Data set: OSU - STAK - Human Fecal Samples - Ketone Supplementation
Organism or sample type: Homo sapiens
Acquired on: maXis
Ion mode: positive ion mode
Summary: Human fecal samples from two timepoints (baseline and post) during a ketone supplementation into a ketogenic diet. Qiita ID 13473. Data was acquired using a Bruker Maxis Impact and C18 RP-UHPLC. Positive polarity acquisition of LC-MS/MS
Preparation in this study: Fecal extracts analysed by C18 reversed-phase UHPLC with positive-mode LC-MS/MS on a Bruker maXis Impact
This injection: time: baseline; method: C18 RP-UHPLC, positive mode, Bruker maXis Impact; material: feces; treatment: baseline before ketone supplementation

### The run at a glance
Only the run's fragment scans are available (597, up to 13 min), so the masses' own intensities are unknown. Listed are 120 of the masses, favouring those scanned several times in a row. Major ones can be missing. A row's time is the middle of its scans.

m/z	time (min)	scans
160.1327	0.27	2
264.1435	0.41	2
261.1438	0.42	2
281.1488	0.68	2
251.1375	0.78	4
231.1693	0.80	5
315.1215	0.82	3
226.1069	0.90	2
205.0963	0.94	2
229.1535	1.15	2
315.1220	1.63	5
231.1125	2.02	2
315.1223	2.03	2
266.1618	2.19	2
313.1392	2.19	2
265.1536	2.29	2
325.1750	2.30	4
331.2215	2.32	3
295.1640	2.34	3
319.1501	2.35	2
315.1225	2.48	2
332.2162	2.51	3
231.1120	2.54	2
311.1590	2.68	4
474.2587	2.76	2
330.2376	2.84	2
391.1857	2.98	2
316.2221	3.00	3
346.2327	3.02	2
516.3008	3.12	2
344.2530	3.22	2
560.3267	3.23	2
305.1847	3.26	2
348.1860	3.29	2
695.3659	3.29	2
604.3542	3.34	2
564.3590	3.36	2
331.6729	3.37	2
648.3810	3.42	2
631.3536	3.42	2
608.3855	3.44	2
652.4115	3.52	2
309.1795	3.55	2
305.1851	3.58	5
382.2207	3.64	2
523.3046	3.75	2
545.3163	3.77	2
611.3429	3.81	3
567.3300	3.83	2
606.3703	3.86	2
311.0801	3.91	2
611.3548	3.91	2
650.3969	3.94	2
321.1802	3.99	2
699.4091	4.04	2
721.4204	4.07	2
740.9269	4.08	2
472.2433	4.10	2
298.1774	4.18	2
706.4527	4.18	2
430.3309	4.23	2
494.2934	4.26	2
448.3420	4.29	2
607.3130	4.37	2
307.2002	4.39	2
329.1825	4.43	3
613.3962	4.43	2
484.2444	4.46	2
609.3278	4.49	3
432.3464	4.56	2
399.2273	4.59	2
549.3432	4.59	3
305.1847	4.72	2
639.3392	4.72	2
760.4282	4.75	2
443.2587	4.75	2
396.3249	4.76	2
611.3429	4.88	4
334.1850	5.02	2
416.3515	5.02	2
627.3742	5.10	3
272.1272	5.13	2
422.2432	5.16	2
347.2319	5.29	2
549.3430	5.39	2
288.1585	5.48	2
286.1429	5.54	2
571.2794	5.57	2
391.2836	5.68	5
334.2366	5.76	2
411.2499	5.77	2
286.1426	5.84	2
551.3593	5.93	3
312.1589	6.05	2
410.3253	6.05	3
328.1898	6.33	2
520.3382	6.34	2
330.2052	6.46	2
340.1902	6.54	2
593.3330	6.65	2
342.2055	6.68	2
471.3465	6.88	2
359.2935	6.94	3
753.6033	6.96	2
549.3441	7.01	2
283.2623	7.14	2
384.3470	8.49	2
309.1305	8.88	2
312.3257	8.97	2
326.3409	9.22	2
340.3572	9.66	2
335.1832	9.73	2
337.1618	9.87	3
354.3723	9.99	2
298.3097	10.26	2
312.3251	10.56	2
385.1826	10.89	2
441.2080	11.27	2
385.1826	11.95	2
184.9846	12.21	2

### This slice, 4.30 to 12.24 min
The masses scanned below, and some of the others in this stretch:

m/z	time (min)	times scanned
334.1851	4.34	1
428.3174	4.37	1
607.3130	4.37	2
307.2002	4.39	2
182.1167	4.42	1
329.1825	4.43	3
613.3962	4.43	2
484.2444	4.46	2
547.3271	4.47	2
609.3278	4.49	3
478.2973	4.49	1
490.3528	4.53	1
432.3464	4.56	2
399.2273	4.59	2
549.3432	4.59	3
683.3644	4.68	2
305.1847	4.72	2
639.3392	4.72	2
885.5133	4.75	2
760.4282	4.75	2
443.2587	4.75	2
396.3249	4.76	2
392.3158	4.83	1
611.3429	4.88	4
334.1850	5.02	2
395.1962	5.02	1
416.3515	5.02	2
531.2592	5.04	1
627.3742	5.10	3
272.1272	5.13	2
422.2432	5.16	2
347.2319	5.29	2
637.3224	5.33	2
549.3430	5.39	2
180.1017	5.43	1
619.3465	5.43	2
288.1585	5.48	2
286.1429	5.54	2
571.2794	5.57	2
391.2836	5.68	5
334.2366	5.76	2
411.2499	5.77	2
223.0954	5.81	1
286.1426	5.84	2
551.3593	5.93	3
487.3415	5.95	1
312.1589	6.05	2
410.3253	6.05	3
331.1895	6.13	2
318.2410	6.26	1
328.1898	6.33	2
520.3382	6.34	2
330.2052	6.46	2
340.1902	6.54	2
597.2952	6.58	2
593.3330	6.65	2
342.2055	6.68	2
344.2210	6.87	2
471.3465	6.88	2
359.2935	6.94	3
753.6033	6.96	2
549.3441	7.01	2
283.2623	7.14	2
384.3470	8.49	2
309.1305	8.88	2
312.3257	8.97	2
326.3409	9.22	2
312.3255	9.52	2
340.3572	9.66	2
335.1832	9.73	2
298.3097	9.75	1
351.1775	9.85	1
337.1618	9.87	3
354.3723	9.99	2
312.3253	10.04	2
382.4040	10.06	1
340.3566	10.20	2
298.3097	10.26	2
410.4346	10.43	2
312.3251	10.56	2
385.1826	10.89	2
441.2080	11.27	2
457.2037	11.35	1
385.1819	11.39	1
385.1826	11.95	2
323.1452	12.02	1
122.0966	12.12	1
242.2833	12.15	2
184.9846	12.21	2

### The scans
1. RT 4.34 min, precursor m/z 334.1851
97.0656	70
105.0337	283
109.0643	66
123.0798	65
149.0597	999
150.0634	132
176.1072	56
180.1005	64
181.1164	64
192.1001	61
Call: Tentative formulas, best first: C15H28NO7+ 0.69. Assuming C15H28NO7+: fragments: 176.1072 C11H14NO+, 149.0597 C9H9O2+, 123.0798 C8H11O+, 109.0643 C7H9O+, 105.0337 C7H5O+, 97.0656 C6H9O+.

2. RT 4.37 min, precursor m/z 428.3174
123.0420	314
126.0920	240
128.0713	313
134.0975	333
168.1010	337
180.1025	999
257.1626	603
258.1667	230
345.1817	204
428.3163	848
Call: Unknown.

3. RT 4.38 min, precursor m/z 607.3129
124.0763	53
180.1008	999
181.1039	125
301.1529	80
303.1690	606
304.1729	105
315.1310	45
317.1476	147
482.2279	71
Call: C33H43N4O7+; most likely C33H42N4O7 as [M+H]+. No structure assigned. Likely class: Tetrapyrroles and derivatives.
Annotated peaks:
482.2279 C26H32N3O6+
317.1476 C14H23NO7+•
303.1690 C17H23N2O3+
301.1529 C17H21N2O3+
124.0763 C7H10NO+

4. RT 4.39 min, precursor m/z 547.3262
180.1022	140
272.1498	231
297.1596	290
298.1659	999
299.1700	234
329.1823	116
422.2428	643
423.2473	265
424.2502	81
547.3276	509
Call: Tentative composition C32H43N4O4+. Likely class: Tetrapyrroles and derivatives. A better scan would help confirm this.
Annotated peaks:
547.3276 precursor
422.2428 C25H32N3O3+
298.1659 C18H22N2O2+•
297.1596 C18H21N2O2+

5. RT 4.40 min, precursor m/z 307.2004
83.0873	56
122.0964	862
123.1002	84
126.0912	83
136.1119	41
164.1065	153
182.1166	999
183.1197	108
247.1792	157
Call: Tentative composition C17H27N2O3+.
Annotated peaks:
247.1792 C15H23N2O+ (loss of C2H4O2)
182.1166 C10H16NO2+
164.1065 C10H14NO+
136.1119 C9H14N+
126.0912 C7H12NO+
122.0964 C8H12N+

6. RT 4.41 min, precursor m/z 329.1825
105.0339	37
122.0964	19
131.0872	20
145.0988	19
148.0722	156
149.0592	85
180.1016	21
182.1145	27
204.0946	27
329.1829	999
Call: Tentative composition C17H26N2NaO3+.
Annotated peaks:
329.1829 precursor
182.1145 C8H17NNaO2+
149.0592 C9H9O2+
148.0722 C7H11NNaO+
122.0964 C8H12N+
105.0339 C7H5O+

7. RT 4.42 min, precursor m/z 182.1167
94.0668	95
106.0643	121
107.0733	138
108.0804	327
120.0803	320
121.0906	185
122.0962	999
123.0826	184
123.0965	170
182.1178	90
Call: C10H16NO2+; most likely C10H15NO2 as [M+H]+. No structure assigned.
Annotated peaks:
182.1178 precursor
122.0962 C8H12N+ (loss of C2H4O2)
120.0803 C8H10N+ (loss of C2H6O2)
108.0804 C7H10N+ (loss of C3H6O2)
107.0733 C7H9N+•
106.0643 C7H8N+ (loss of C3H8O2)

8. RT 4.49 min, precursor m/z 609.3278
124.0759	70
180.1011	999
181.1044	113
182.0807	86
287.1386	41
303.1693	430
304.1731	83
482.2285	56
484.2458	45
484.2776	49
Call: C33H45N4O7+; most likely C33H44N4O7 as [M+H]+. No structure assigned. Likely class: Tetrapyrroles and derivatives.
Annotated peaks:
484.2458 C31H34NO4+
482.2285 C26H32N3O6+
303.1693 C17H23N2O3+
287.1386 C16H19N2O3+
182.0807 C9H12NO3+
124.0759 C7H10NO+

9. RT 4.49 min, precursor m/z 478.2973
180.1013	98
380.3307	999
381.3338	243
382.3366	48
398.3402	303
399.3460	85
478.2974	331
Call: Tentative composition C27H44NO4S+. Likely class: Steroids and steroid derivatives.
Annotated peaks:
478.2974 precursor
398.3402 C27H44NO+ (loss of SO3)
380.3307 C27H42N+ (loss of H2O4S)

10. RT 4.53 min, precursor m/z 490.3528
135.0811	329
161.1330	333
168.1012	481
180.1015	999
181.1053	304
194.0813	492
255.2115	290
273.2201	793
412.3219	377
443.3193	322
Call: Unassigned.

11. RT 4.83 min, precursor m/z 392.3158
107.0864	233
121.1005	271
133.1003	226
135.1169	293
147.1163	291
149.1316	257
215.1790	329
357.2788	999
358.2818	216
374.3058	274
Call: [M+H]+ of C24H41NO3; a weak lead is CC(CCC(=O)O)C1CCC2C3C(O)CC4CC(N)CCC4(C)C3CCC12C or something close to it. Likely class: Steroids and steroid derivatives.
Chance of each structure for C24H41NO3 [M+H]+:
0.11 CC(CCC(=O)O)C1CCC2C3C(O)CC4CC(N)CCC4(C)C3CCC12C
0.08 CC(CCC(=O)O)C1CCC2C3CCC4CC(N)CCC4(C)C3CC(O)C12C
0.81 other
Annotated peaks:
374.3058 C24H40NO2+ (loss of H2O)
357.2788 C24H37O2+ (loss of H2O + NH3)
215.1790 C16H23+
149.1316 C11H17+
147.1163 C11H15+
135.1169 C10H15+
133.1003 C10H13+
121.1005 C9H13+

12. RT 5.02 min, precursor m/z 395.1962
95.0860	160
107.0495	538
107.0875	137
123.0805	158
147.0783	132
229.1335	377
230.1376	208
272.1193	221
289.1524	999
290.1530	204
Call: C23H27N2O4+; most likely C23H26N2O4 as [M+H]+. No structure assigned.
Annotated peaks:
272.1193 C20H16O+•
230.1376 C11H20NO4+
229.1335 C14H17N2O+
123.0805 C8H11O+
107.0495 C7H7O+
95.0860 C7H11+

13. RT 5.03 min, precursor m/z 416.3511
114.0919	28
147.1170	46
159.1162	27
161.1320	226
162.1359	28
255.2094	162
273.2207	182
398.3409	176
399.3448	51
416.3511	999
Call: Formula C27H45NO2, ion [M+H]+. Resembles Tomatidine (CC1CCC2(NC1)OC1CC3C4CCC5CC(O)CCC5(C)C4CCC3(C)C1C2C) but not peak for peak; possibly an isomer. Belongs to Lipids and lipid-like molecules / Steroids and steroid derivatives.
Annotated peaks:
416.3511 precursor
398.3409 C27H44NO+ (loss of H2O)
273.2207 C19H29O+
255.2094 C19H27+
161.1320 C12H17+
159.1162 C12H15+
147.1170 C11H15+
114.0919 C6H12NO+

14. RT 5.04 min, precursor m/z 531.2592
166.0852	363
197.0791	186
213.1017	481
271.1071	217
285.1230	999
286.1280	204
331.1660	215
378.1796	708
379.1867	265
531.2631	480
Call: Unknown.

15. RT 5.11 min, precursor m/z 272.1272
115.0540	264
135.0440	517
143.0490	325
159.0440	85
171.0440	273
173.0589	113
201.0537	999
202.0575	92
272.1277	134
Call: Level 2: Piperyline | C16H17NO3 | [M+H]+ | O=C(C=CC=Cc1ccc2c(c1)OCO2)N1CCCC1. Belongs to Organoheterocyclic compounds / Benzodioxoles.
Annotated peaks:
272.1277 precursor
201.0537 C12H9O3+ (loss of C4H9N)
173.0589 C11H9O2+ (loss of C5H9NO)
171.0440 C11H7O2+
159.0440 C10H7O2+
143.0490 C10H7O+
135.0440 C8H7O2+
115.0540 C9H7+

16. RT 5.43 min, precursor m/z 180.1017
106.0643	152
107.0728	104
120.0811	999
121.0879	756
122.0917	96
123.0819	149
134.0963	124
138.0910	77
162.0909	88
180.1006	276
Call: Ion formula C10H14NO2+; adduct and structure open. Likely class: Pyridines and derivatives.
Annotated peaks:
162.0909 C10H12NO+ (loss of H2O)
138.0910 C8H12NO+ (loss of C2H2O)
134.0963 C9H12N+ (loss of CH2O2)
121.0879 C8H11N+•
120.0811 C8H10N+ (loss of C2H4O2)
107.0728 C7H9N+•
106.0643 C7H8N+ (loss of C3H6O2)

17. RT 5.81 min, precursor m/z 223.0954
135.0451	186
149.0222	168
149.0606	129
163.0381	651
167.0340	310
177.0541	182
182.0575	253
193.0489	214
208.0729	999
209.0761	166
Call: Ion formula C12H15O4+; adduct and structure open.
Annotated peaks:
208.0729 C11H12O4+•
193.0489 C10H9O4+ (loss of C2H6)
182.0575 C9H10O4+•
177.0541 C10H9O3+ (loss of C2H6O)
167.0340 C8H7O4+ (loss of C4H8)
163.0381 C9H7O3+ (loss of C3H8O)
149.0222 C8H5O3+ (loss of C4H10O)

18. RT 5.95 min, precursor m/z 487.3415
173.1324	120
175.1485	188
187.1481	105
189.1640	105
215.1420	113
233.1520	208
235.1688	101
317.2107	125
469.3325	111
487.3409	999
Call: C30H47O5+; most likely C30H46O5 as [M+H]+. No structure assigned. Likely class: Prenol lipids.
Annotated peaks:
487.3409 precursor
469.3325 C30H45O4+ (loss of H2O)
317.2107 C20H29O3+
235.1688 C15H23O2+
215.1420 C15H19O+
189.1640 C14H21+
187.1481 C14H19+
175.1485 C13H19+
173.1324 C13H17+

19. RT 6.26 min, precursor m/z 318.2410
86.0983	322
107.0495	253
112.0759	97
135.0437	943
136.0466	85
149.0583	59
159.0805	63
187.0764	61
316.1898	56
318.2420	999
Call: C20H32NO2+; most likely C20H31NO2 as [M+H]+. No structure assigned.
Annotated peaks:
318.2420 precursor
159.0805 C11H11O+
135.0437 C8H7O2+
112.0759 C6H10NO+
107.0495 C7H7O+

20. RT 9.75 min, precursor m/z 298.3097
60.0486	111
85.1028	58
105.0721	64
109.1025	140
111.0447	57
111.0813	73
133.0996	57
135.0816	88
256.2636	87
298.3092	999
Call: Tentative composition C19H40NO+.

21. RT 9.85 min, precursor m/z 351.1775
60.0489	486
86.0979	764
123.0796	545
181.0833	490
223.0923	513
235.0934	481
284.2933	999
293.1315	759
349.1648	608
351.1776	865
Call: Unassigned.

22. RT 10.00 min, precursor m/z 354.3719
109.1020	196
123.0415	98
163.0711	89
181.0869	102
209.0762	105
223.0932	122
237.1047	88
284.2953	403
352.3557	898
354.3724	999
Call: Tentative composition C23H48NO+. The call may need more than this one scan.

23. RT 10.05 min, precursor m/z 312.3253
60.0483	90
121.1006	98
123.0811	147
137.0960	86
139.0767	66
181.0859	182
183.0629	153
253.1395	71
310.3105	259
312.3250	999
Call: Tentative composition C20H42NO+.

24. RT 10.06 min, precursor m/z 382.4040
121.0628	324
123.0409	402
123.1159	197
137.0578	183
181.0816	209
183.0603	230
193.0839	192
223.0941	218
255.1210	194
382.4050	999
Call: No annotation.

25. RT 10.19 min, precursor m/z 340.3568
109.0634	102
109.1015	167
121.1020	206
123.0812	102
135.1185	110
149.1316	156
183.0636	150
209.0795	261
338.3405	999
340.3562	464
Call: Tentative composition C22H46NO+. A better scan would help confirm this.

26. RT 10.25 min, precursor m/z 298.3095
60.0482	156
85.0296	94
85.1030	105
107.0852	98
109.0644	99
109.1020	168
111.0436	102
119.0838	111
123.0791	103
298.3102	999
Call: Tentative composition C19H40NO+.

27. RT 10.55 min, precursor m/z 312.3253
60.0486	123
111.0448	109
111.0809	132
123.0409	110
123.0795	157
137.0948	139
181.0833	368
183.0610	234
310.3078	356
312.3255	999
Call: Tentative composition C20H42NO+. The call may need more than this one scan.

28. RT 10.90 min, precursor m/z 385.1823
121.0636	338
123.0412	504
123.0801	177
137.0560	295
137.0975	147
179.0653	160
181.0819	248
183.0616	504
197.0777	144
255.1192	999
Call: Small ions: 123.0801 C8H11O+.

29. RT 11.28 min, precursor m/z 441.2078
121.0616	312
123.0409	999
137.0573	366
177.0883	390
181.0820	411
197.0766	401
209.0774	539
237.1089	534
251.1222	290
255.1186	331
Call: No annotation.

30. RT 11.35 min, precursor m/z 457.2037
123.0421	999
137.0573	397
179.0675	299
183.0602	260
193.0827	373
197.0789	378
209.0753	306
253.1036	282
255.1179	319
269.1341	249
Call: C20H34NaO10+; most likely C20H34O10 as [M+Na]+. No structure assigned.
Annotated peaks:
253.1036 C11H18NaO5+
197.0789 C8H14NaO4+
193.0827 C9H14NaO3+
179.0675 C8H12NaO3+
137.0573 C6H10NaO2+
123.0421 C5H8NaO2+

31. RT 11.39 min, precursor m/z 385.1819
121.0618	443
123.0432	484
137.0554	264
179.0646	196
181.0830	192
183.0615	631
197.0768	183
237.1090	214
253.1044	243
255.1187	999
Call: Tentative composition C17H30NaO8+.

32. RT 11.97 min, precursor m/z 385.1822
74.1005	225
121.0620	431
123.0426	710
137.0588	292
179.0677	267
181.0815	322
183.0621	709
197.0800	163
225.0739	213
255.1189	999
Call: Tentative composition C17H30NaO8+.
Annotated peaks:
255.1189 C11H20NaO5+
225.0739 C9H14NaO5+
197.0800 C10H13O4+
183.0621 C7H12NaO4+
179.0677 C8H12NaO3+
137.0588 C8H9O2+
121.0620 C6H10NaO+

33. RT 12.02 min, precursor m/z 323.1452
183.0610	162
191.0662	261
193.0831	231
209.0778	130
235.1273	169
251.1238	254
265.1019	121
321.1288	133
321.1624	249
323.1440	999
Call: Unknown.

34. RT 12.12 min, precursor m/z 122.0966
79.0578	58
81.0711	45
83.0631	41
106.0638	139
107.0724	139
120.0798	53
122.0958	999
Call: Tentative composition C8H12N+. The call may need more than this one scan.

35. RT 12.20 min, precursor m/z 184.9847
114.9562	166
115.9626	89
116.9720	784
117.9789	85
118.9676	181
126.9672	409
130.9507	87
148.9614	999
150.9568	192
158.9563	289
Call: Reads as inorganic or metal-containing ion.

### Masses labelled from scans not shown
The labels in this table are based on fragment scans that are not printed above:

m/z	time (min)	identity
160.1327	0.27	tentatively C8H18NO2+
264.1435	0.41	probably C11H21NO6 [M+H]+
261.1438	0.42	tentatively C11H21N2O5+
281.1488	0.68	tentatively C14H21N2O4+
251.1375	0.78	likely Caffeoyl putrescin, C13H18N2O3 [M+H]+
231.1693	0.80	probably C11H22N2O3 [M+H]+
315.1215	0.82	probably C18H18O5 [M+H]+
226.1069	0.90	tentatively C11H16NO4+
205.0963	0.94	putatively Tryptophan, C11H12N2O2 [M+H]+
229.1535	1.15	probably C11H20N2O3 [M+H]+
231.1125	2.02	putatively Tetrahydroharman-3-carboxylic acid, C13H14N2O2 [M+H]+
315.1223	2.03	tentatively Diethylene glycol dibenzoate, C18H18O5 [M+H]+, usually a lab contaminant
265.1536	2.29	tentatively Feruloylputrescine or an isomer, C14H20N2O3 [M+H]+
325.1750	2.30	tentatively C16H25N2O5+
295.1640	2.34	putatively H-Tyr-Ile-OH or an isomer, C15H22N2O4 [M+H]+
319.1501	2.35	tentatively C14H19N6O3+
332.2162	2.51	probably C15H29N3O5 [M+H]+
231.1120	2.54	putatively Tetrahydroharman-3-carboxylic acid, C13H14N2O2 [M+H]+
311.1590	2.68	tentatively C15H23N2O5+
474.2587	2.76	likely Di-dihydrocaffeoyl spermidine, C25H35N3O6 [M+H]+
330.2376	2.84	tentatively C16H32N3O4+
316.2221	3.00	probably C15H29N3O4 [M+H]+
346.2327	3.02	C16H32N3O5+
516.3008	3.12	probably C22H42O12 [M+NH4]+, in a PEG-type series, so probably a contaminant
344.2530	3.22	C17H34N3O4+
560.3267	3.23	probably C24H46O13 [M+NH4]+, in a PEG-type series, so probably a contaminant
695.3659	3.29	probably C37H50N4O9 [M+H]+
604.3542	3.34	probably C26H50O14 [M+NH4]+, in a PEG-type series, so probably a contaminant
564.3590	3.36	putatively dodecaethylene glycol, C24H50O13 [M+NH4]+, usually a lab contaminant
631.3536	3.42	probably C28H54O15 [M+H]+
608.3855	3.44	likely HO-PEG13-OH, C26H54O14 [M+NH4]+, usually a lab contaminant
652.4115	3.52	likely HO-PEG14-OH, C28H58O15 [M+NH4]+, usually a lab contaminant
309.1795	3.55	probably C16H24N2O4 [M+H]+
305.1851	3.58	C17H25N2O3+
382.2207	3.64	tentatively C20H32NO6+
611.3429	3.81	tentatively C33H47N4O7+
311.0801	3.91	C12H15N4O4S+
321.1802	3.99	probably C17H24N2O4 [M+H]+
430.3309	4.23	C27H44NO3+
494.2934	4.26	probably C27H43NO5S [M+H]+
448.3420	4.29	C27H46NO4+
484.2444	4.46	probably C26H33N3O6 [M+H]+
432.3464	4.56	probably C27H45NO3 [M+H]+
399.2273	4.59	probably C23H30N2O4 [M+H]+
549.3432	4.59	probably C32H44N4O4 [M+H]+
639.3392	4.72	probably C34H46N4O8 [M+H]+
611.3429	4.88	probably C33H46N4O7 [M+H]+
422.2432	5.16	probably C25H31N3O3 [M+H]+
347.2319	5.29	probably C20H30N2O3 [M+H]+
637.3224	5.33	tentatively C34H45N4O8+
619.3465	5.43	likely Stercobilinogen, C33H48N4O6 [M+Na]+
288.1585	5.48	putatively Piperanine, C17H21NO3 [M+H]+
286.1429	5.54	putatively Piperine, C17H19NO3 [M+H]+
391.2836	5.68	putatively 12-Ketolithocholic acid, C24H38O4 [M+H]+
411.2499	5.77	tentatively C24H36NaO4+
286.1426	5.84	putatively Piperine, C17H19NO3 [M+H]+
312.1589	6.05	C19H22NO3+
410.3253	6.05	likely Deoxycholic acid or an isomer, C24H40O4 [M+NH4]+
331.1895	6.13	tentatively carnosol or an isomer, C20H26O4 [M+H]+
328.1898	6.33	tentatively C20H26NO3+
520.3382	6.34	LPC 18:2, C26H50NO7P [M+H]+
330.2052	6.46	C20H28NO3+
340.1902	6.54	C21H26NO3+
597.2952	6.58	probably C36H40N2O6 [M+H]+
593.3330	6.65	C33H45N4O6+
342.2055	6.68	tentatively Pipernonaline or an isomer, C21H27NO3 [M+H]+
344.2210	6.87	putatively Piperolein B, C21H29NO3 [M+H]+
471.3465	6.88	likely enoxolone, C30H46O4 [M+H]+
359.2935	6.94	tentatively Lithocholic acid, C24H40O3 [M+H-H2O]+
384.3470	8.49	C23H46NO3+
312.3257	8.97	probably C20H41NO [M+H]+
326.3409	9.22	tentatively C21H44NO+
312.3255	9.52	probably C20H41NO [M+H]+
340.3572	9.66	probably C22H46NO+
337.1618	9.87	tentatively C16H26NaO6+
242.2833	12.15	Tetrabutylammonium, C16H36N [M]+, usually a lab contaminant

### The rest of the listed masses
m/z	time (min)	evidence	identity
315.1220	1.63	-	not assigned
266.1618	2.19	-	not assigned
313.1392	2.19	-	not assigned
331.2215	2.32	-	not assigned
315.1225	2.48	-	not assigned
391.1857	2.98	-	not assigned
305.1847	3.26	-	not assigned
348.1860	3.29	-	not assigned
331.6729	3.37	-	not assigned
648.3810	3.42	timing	probably [M+NH4]+ of the molecule that gives 631.3536 (C28H54O15)
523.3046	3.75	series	probably an ethoxylated polymer, one of a series with steps of C2H4O
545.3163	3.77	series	probably an ethoxylated polymer, one of a series with steps of C2H4O
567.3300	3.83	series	probably an ethoxylated polymer, one of a series with steps of C2H4O
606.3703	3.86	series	probably an ethoxylated polymer, one of a series with steps of C2H4O
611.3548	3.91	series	probably an ethoxylated polymer, one of a series with steps of C2H4O
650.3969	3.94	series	probably an ethoxylated polymer, one of a series with steps of C2H4O
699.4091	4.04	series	probably an ethoxylated polymer, one of a series with steps of C2H4O
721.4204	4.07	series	probably an ethoxylated polymer, one of a series with steps of C2H4O
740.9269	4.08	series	probably an ethoxylated polymer, one of a series with steps of C2H4O
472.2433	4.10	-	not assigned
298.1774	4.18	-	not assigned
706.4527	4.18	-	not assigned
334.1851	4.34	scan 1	not assigned
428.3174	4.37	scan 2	not assigned
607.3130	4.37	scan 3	probably C33H42N4O7 [M+H]+
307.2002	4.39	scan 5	tentatively C17H27N2O3+
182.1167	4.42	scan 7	probably C10H15NO2 [M+H]+
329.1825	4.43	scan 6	tentatively C17H26N2NaO3+
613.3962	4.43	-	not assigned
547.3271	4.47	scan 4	tentatively C32H43N4O4+
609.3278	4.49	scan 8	probably C33H44N4O7 [M+H]+
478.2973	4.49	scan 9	tentatively C27H44NO4S+
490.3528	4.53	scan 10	not assigned
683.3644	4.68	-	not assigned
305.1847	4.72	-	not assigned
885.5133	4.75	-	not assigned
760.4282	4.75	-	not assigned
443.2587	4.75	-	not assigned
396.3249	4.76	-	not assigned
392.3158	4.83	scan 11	tentatively CC(CCC(=O)O)C1CCC2C3C(O)CC4CC(N)CCC4(C)C3CCC12C or an isomer, C24H41NO3 [M+H]+
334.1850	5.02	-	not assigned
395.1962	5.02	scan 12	probably C23H26N2O4 [M+H]+
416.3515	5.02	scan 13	tentatively Tomatidine or an isomer, C27H45NO2 [M+H]+
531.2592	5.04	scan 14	not assigned
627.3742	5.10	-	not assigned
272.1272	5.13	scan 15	putatively Piperyline, C16H17NO3 [M+H]+
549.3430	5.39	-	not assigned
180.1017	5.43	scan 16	C10H14NO2+
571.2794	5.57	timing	probably [2M+H]+ of the molecule that gives 286.1429 (putatively Piperine)
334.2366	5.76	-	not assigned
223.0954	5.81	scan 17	C12H15O4+
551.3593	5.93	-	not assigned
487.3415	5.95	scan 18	probably C30H46O5 [M+H]+
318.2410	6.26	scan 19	probably C20H31NO2 [M+H]+
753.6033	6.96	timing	probably [2M+H]+ of the molecule that gives 359.2935 (tentatively Lithocholic acid)
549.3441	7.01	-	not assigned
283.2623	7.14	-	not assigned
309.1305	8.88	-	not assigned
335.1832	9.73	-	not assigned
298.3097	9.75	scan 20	tentatively C19H40NO+
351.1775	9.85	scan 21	not assigned
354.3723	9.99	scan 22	tentatively C23H48NO+
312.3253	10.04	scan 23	tentatively C20H42NO+
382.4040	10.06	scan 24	not assigned
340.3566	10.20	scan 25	tentatively C22H46NO+
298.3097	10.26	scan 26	tentatively C19H40NO+
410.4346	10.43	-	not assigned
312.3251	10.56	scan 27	tentatively C20H42NO+
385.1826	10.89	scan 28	not assigned
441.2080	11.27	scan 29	not assigned
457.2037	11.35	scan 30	probably C20H34O10 [M+Na]+
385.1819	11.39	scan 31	tentatively C17H30NaO8+
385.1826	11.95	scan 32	tentatively C17H30NaO8+
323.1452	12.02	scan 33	not assigned
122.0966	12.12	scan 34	tentatively C8H12N+
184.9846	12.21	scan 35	probably an inorganic or metal-containing ion

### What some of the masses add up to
- At 3.42 min, 2 masses probably come from one molecule, C28H54O15: 631.3536 [M+H]+ and 648.3810 [M+NH4]+.
- At 5.54 min, 2 masses probably come from one molecule, putatively Piperine (C17H19NO3): 286.1429 [M+H]+ and 571.2794 [2M+H]+.
- At 6.94 min, 2 masses probably come from one molecule, tentatively Lithocholic acid (C24H40O3): 359.2935 [M+H-H2O]+ and 753.6033 [2M+H]+.